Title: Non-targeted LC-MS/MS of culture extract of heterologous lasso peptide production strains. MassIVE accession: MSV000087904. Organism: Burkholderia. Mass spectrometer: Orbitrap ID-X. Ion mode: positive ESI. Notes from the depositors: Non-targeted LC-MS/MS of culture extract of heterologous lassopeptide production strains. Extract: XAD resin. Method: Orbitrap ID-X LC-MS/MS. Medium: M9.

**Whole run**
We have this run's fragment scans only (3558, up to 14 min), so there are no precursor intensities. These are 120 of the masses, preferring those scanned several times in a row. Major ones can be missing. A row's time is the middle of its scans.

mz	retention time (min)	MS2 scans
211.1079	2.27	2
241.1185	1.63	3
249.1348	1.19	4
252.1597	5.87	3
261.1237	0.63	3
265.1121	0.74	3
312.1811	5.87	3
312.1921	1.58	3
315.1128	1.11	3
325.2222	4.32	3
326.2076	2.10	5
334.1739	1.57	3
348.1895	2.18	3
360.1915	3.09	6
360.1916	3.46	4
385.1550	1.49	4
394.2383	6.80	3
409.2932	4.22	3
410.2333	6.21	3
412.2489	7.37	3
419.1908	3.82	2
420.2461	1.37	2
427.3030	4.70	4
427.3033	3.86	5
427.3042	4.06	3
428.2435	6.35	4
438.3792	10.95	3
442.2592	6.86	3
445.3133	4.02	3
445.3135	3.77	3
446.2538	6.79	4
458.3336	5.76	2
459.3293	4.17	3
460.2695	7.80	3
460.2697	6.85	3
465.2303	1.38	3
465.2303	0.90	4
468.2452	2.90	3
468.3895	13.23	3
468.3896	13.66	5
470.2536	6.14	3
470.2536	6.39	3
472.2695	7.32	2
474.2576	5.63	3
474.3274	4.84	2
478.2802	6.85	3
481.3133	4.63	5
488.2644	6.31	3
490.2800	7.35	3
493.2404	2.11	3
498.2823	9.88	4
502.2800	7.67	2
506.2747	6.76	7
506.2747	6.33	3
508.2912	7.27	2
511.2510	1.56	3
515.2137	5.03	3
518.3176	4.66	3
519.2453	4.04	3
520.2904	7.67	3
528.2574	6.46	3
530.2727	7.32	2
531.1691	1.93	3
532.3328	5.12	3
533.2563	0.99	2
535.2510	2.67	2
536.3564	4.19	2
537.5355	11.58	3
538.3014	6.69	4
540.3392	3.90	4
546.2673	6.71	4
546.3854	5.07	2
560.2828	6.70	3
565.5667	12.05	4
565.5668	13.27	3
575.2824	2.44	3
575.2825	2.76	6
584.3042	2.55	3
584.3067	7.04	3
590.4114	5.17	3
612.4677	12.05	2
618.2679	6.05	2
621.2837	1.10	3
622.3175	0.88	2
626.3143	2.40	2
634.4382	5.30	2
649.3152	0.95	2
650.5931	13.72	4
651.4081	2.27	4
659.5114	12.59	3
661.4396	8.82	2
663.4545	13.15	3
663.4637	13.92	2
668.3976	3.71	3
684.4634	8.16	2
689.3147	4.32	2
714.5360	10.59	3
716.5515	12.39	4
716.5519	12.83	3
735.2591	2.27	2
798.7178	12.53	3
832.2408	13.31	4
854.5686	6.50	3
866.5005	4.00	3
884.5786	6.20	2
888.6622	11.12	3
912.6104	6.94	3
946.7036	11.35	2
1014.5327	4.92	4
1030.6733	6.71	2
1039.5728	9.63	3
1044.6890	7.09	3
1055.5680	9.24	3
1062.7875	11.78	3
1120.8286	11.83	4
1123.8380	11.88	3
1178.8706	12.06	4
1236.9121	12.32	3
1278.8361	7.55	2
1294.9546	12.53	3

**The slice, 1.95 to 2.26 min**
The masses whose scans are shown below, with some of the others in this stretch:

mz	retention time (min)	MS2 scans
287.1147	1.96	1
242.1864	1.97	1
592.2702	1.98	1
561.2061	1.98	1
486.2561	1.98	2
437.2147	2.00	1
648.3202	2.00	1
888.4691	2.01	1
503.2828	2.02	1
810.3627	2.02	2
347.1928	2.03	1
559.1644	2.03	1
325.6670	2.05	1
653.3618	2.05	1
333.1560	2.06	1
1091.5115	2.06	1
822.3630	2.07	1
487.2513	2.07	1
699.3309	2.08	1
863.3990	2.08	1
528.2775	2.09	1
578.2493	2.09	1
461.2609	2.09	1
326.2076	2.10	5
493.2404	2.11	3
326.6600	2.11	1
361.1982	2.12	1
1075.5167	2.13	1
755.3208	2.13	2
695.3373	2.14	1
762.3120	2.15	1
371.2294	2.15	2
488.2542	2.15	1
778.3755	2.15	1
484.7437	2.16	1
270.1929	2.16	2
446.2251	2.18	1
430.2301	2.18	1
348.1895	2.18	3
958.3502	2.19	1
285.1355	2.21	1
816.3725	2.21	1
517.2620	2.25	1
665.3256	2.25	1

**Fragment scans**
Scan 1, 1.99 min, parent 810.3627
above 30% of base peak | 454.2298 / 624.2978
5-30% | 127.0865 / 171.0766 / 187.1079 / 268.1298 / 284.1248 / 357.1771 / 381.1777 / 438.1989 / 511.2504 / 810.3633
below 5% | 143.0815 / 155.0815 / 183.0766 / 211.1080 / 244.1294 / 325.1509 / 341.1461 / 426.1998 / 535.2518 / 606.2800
Likely formula C34H51N9O14 ([M+H]+, ion C34H52N9O14+).
Peak assignments:
  127.0865: C6H11N2O+
  143.0815: C6H11N2O2+
  155.0815: C7H11N2O2+
  171.0766: C7H11N2O3+
  187.1079: C8H15N2O3+
  810.3633: C34H52N9O14+ precursor
Ranked candidates for C34H51N9O14 [M+H]+:
  CC(NC(=O)C1CCCN1C(=O)CNC(=O)C1CC(O)CN1C(=O)C1CCCN1C(=O)CNC(=O)C1CC(O)CN1C(=O)C(CCC(=O)O)NC(=O)CN)C(=O)O (in silico) (14%)
  none of these (86%)

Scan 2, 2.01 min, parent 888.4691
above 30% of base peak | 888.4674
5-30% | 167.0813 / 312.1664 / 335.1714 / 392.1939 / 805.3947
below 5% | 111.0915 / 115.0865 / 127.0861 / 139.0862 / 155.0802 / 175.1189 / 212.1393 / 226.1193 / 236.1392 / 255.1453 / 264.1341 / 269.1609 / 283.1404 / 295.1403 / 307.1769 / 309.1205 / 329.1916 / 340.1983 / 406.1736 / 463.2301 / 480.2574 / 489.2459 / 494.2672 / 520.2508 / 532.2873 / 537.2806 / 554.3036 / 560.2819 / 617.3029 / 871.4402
By mass alone: 167.0813 C8H11N2O2+, 139.0862 C7H11N2O+, 127.0861 C6H11N2O+, 115.0865 C5H11N2O+, 111.0915 C6H11N2+.

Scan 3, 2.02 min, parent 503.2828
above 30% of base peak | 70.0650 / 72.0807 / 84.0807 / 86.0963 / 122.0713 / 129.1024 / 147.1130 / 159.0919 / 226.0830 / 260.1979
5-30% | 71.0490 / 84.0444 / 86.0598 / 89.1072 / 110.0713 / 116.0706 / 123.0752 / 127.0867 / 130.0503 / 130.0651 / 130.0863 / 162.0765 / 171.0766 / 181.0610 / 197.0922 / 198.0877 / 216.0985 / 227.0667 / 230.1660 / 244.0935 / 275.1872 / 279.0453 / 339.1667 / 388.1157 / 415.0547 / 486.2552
Tentative composition C21H39N6O8+. Another ion of the same compound would help confirm this.
Peak assignments:
  70.0650: C4H8N+
  71.0490: C4H7O+
  72.0807: C4H10N+
  84.0444: C4H6NO+
  84.0807: C5H10N+
  86.0598: C4H8NO+
  86.0963: C5H12N+
  89.1072: C4H13N2+
  110.0713: C5H8N3+
  116.0706: C5H10NO2+
  122.0713: C6H8N3+
  127.0867: C6H11N2O+
  129.1024: C6H13N2O+
  130.0503: C5H8NO3+
  130.0651: C9H8N+
  130.0863: C6H12NO2+
  147.1130: C6H15N2O2+
  159.0919: C10H11N2+
  171.0766: C7H11N2O3+
  181.0610: C8H9N2O3+
  197.0922: C9H13N2O3+
  198.0877: C8H12N3O3+
  216.0985: C8H14N3O4+
  275.1872: C15H23N4O+
  339.1667: C15H23N4O5+
  486.2552: C21H36N5O8+ (loss of NH3)

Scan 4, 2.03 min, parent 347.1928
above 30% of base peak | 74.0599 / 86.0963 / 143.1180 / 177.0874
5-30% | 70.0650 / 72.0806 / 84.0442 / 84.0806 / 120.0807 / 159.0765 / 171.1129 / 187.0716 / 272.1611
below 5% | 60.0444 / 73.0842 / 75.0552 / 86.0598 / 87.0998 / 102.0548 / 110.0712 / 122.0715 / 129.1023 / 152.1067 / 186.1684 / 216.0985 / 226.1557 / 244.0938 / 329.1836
Likely formula C14H26N4O6 ([M+H]+, ion C14H27N4O6+).
Peak assignments:
  70.0650: C4H8N+
  72.0806: C4H10N+
  74.0599: C3H8NO+
  84.0442: C4H6NO+
  84.0806: C5H10N+
  86.0963: C5H12N+
  110.0712: C5H8N3+
  120.0807: C8H10N+
  143.1180: C7H15N2O+
  159.0765: C6H11N2O3+
  171.1129: C8H15N2O2+
  177.0874: C6H13N2O4+
  187.0716: C7H11N2O4+
  272.1611: C12H22N3O4+ (loss of C2H5NO2)

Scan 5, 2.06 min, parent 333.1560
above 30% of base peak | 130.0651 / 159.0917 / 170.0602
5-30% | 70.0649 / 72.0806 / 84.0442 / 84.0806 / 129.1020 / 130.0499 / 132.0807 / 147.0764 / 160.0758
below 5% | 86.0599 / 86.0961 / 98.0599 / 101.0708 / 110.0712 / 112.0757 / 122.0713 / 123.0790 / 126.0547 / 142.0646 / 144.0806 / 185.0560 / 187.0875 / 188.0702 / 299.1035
Tentatively tryptophylglutamine, NC(=O)CCC(NC(=O)C(N)Cc1c[nH]c2ccccc12)C(=O)O or a related isomer (C16H20N4O4, [M+H]+).
Peak assignments:
  70.0649: C4H8N+
  72.0806: C4H10N+
  84.0442: C4H6NO+
  84.0806: C5H10N+
  129.1020: C6H13N2O+
  130.0499: C5H8NO3+
  130.0651: C9H8N+
  132.0807: C9H10N+
  147.0764: C5H11N2O3+
  159.0917: C10H11N2+
  160.0758: C10H10NO+
  170.0602: C11H8NO+
  185.0560: C7H9N2O4+

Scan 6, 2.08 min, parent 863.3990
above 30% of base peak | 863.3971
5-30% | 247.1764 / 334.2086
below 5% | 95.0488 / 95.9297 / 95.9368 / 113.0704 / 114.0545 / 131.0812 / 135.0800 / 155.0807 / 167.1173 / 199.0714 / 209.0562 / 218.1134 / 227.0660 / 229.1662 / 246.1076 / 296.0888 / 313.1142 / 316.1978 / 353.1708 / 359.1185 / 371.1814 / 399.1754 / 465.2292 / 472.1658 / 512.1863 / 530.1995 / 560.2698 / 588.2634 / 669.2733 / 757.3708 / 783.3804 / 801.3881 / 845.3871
Precursor loses H2O to 845.3871. By mass alone: 167.1173 C9H15N2O+, 135.0800 C9H11O+, 131.0812 C5H11N2O2+, 114.0545 C5H8NO2+, 113.0704 C5H9N2O+, 95.0488 C6H7O+.

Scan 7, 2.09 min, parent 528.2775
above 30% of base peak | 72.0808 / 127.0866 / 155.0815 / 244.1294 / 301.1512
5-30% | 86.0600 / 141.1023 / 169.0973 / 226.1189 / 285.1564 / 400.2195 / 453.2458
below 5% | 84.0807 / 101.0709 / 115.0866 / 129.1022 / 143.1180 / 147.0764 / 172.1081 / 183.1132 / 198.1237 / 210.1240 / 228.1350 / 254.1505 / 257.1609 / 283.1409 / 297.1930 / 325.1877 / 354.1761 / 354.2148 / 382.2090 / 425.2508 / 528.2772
Likely formula C22H37N7O8 ([M+H]+, ion C22H38N7O8+).
Peak assignments:
  72.0808: C4H10N+
  86.0600: C4H8NO+
  127.0866: C6H11N2O+
  141.1023: C7H13N2O+
  147.0764: C5H11N2O3+
  155.0815: C7H11N2O2+
  169.0973: C8H13N2O2+
  198.1237: C9H16N3O2+
  226.1189: C10H16N3O3+
  285.1564: C12H21N4O4+
  301.1512: C12H21N4O5+
  400.2195: C17H30N5O6+
  453.2458: C20H33N6O6+ (loss of C2H5NO2)
  528.2772: C22H38N7O8+ precursor

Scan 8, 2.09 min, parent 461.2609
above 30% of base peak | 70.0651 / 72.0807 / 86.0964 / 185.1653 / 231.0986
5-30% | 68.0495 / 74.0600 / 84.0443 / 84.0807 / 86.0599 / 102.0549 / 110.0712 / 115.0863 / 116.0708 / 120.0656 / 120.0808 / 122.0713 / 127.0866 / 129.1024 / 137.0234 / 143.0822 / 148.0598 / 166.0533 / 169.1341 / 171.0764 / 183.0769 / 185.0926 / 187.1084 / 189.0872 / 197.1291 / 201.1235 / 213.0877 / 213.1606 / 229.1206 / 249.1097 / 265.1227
Tentative composition C20H37N4O8+.
Peak assignments:
  68.0495: C4H6N+
  70.0651: C4H8N+
  72.0807: C4H10N+
  74.0600: C3H8NO+
  84.0443: C4H6NO+
  84.0807: C5H10N+
  86.0599: C4H8NO+
  86.0964: C5H12N+
  102.0549: C4H8NO2+
  110.0712: C5H8N3+
  115.0863: C5H11N2O+
  116.0708: C5H10NO2+
  120.0656: C4H10NO3+
  120.0808: C8H10N+
  122.0713: C6H8N3+
  127.0866: C6H11N2O+
  129.1024: C6H13N2O+
  137.0234: C7H5O3+
  143.0822: C6H11N2O2+
  148.0598: C5H10NO4+
  166.0533: C11H6N2+•
  169.1341: C9H17N2O+
  171.0764: C7H11N2O3+
  183.0769: C8H11N2O3+
  185.0926: C8H13N2O3+
  185.1653: C10H21N2O+
  187.1084: C8H15N2O3+
  189.0872: C7H13N2O4+
  197.1291: C10H17N2O2+
  201.1235: C9H17N2O3+
  213.0877: C9H13N2O4+
  213.1606: C11H21N2O2+

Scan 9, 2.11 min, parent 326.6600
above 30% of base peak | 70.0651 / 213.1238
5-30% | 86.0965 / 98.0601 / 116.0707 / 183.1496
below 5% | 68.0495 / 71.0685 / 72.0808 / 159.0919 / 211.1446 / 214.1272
By mass alone: 116.0707 C5H10NO2+, 98.0601 C5H8NO+, 86.0965 C5H12N+, 70.0651 C4H8N+.

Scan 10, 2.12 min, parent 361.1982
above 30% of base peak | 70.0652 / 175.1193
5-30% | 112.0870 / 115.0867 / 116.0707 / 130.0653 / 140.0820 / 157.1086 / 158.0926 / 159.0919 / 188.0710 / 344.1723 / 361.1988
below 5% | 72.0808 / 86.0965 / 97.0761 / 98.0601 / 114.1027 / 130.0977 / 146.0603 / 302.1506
Likely formula C17H24N6O3 ([M+H]+, ion C17H25N6O3+).
Peak assignments:
  70.0652: C4H8N+
  112.0870: C5H10N3+
  114.1027: C5H12N3+
  115.0867: C5H11N2O+
  116.0707: C5H10NO2+
  130.0653: C9H8N+
  140.0820: C6H10N3O+
  157.1086: C6H13N4O+
  158.0926: C6H12N3O2+
  159.0919: C10H11N2+
  175.1193: C6H15N4O2+
  188.0710: C11H10NO2+
  344.1723: C17H22N5O3+ (loss of NH3)
  361.1988: C17H25N6O3+ precursor
Ranked candidates for C17H24N6O3 [M+H]+:
  N=C(N)NCCCC(N)C(=O)NC(Cc1c[nH]c2ccccc12)C(=O)O (19%)
  none of these (81%)

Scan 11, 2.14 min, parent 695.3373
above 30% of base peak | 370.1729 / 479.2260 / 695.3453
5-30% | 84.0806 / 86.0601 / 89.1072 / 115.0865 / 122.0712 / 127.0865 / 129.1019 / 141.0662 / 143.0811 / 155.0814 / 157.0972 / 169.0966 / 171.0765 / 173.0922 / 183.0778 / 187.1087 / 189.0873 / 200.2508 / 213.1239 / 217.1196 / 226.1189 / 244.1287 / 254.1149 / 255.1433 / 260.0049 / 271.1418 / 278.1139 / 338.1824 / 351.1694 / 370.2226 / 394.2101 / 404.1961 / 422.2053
By mass alone: 173.0922 C7H13N2O3+, 171.0765 C7H11N2O3+, 169.0966 C8H13N2O2+, 157.0972 C7H13N2O2+, 155.0814 C7H11N2O2+, 143.0811 C6H11N2O2+, 141.0662 C6H9N2O2+, 129.1019 C6H13N2O+, 127.0865 C6H11N2O+, 122.0712 C6H8N3+, 115.0865 C5H11N2O+, 89.1072 C4H13N2+, 86.0601 C4H8NO+, 84.0806 C5H10N+.

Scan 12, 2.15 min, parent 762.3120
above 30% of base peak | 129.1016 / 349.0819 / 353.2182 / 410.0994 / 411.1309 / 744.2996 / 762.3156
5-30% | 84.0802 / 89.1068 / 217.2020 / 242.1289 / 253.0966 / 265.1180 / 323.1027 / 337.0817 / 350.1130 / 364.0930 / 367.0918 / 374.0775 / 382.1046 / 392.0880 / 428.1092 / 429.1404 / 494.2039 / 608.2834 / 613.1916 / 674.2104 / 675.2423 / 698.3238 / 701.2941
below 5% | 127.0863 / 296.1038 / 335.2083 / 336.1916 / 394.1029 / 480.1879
Precursor loses H2O to 744.2996. By mass alone: 129.1016 C6H13N2O+, 89.1068 C4H13N2+.

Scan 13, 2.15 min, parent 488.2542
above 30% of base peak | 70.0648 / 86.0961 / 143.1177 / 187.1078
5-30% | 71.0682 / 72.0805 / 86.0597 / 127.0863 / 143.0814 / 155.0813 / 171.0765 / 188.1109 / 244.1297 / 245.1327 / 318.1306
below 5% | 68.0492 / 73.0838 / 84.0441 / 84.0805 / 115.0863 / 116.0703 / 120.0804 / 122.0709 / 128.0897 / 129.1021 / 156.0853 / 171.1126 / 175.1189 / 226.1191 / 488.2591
Tentative formulas, best first: C21H38N5O6S+ 0.16; C29H34N3O4+ 0.10. By mass alone: 171.0765 C7H11N2O3+, 155.0813 C7H11N2O2+, 143.1177 C7H15N2O+, 143.0814 C6H11N2O2+, 127.0863 C6H11N2O+, 86.0961 C5H12N+, 86.0597 C4H8NO+, 72.0805 C4H10N+, 70.0648 C4H8N+.

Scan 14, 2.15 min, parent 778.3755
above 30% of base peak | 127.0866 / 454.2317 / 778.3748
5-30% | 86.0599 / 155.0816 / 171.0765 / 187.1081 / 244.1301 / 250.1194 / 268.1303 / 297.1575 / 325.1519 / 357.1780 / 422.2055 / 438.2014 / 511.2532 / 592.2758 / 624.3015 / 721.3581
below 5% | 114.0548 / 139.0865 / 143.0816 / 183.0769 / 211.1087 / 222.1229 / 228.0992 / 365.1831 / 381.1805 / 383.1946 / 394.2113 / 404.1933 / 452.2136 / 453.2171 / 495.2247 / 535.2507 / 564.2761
Likely formula C34H51N9O12 ([M+H]+, ion C34H52N9O12+). Class: Polypeptides.
Peak assignments:
  86.0599: C4H8NO+
  127.0866: C6H11N2O+
  155.0816: C7H11N2O2+
  171.0765: C7H11N2O3+
  187.1081: C8H15N2O3+
  244.1301: C11H14N7+
  268.1303: C13H14N7+
  297.1575: C14H17N8+
  325.1519: C15H17N8O+
  357.1780: C16H21N8O2+
  438.2014: C24H28N3O5+
  778.3748: C34H52N9O12+ precursor
Ranked candidates for C34H51N9O12 [M+H]+:
  CC(NC(=O)C1CCCN1C(=O)CNC(=O)C1CC(O)CN1C(=O)C1CCCN1C(=O)CNC(=O)C1CC(O)CN1C(=O)C1CCCN1C(=O)CN)C(=O)O (in silico) (18%)
  none of these (82%)

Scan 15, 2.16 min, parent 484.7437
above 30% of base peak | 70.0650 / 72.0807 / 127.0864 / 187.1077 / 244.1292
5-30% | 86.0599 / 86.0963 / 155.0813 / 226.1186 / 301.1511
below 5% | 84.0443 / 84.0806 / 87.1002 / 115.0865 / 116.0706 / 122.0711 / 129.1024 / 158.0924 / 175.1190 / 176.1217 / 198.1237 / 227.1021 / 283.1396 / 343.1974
By mass alone: 155.0813 C7H11N2O2+, 127.0864 C6H11N2O+, 86.0963 C5H12N+, 86.0599 C4H8NO+, 72.0807 C4H10N+, 70.0650 C4H8N+.

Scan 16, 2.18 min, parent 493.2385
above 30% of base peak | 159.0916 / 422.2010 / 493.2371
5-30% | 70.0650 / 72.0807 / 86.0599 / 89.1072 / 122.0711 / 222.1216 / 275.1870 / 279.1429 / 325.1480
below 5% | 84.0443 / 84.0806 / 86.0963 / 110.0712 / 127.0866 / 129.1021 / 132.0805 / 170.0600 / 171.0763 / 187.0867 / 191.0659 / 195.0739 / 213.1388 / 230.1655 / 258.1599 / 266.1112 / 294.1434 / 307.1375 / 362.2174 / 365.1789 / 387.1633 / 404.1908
Tentative composition C20H34N6NaO7+. A better scan would help confirm this.
Peak assignments:
  70.0650: C4H8N+
  72.0807: C4H10N+
  84.0806: C5H10N+
  86.0599: C4H8NO+
  86.0963: C5H12N+
  89.1072: C4H13N2+
  122.0711: C6H8N3+
  127.0866: C6H11N2O+
  159.0916: C10H11N2+
  222.1216: C9H17N3NaO2+
  230.1655: C14H20N3+
  258.1599: C15H20N3O+
  266.1112: C10H17N3NaO4+
  275.1870: C15H23N4O+
  307.1375: C12H20N4NaO4+
  325.1480: C12H22N4NaO5+
  365.1789: C15H26N4NaO5+
  422.2010: C17H29N5NaO6+ (loss of C3H5NO)
  493.2371: C20H34N6NaO7+ precursor

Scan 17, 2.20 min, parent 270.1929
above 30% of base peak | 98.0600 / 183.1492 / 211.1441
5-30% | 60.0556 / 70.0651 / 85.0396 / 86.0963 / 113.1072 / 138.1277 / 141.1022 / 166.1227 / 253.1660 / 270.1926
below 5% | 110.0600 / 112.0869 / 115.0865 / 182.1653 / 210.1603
Likely formula C12H23N5O2 ([M+H]+, ion C12H24N5O2+).
Peak assignments:
  70.0651: C4H8N+
  85.0396: C3H5N2O+
  86.0963: C5H12N+
  98.0600: C5H8NO+
  113.1072: C6H13N2+
  138.1277: C9H16N+
  141.1022: C7H13N2O+
  166.1227: C10H16NO+
  182.1653: C10H20N3+ (loss of C2H4N2O2)
  183.1492: C10H19N2O+ (loss of C2H5N3O)
  211.1441: C11H19N2O2+ (loss of CH5N3)
  253.1660: C12H21N4O2+ (loss of NH3)
  270.1926: C12H24N5O2+ precursor
Ranked candidates for C12H23N5O2 [M+H]+:
  cyclo(L-Leu-Arg), CC(C)CC1NC(=O)C(CCCNC(=N)N)NC1=O (44%)
  CCC(C)C1NC(=O)C(CCCNC(=N)N)NC1=O (in silico) (7%)
  none of these (49%)

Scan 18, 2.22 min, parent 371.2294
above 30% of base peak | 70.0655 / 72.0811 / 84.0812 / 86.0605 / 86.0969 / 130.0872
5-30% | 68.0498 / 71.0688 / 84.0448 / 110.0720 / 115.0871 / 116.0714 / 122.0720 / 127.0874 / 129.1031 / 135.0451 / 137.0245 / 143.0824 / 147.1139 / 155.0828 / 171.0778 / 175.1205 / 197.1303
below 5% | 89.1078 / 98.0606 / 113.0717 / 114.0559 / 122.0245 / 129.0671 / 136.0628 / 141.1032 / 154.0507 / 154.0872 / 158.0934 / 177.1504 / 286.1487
Likely formula C17H30N4O5 ([M+H]+, ion C17H31N4O5+). A better scan would help confirm this.
Peak assignments:
  68.0498: C4H6N+
  70.0655: C4H8N+
  72.0811: C4H10N+
  84.0448: C4H6NO+
  84.0812: C5H10N+
  86.0605: C4H8NO+
  86.0969: C5H12N+
  89.1078: C4H13N2+
  110.0720: C5H8N3+
  113.0717: C5H9N2O+
  115.0871: C5H11N2O+
  116.0714: C5H10NO2+
  122.0245: C6H4NO2+
  122.0720: C6H8N3+
  127.0874: C6H11N2O+
  129.1031: C6H13N2O+
Ranked candidates for C17H30N4O5 [M+H]+:
  CC(C)C(N)C(=O)NC(C(=O)NCC(=O)N1CCCC1C(=O)O)C(C)C (in silico) (18%)
  none of these (82%)

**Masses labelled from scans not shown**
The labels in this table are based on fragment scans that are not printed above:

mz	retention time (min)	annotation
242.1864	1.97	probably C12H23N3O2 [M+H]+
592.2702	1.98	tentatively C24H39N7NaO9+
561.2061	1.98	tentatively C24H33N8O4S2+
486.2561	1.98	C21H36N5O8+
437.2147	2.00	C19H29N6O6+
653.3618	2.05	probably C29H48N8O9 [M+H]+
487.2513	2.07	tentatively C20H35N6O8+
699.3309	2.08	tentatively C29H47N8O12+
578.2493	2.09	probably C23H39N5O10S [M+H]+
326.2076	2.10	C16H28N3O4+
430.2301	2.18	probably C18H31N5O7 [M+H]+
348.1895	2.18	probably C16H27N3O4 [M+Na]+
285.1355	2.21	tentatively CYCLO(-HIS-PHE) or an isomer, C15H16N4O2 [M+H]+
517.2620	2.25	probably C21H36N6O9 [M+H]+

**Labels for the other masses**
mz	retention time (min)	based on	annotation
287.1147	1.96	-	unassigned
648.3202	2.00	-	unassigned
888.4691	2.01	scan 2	unassigned
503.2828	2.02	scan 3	tentatively C21H39N6O8+
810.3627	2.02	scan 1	probably C34H51N9O14 [M+H]+
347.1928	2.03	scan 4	probably C14H26N4O6 [M+H]+
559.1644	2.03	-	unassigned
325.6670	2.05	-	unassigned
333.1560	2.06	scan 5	tentatively tryptophylglutamine or an isomer, C16H20N4O4 [M+H]+
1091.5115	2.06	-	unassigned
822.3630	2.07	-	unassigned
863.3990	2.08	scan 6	unassigned
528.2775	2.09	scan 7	probably C22H37N7O8 [M+H]+
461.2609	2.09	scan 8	tentatively C20H37N4O8+
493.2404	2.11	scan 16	tentatively C20H34N6NaO7+
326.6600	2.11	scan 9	unassigned
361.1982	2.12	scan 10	probably C17H24N6O3 [M+H]+
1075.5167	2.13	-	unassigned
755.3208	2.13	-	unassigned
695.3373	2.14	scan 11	unassigned
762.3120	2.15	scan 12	unassigned
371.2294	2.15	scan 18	probably C17H30N4O5 [M+H]+
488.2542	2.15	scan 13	unassigned
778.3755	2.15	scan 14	probably C34H51N9O12 [M+H]+
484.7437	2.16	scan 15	unassigned
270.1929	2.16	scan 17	probably C12H23N5O2 [M+H]+
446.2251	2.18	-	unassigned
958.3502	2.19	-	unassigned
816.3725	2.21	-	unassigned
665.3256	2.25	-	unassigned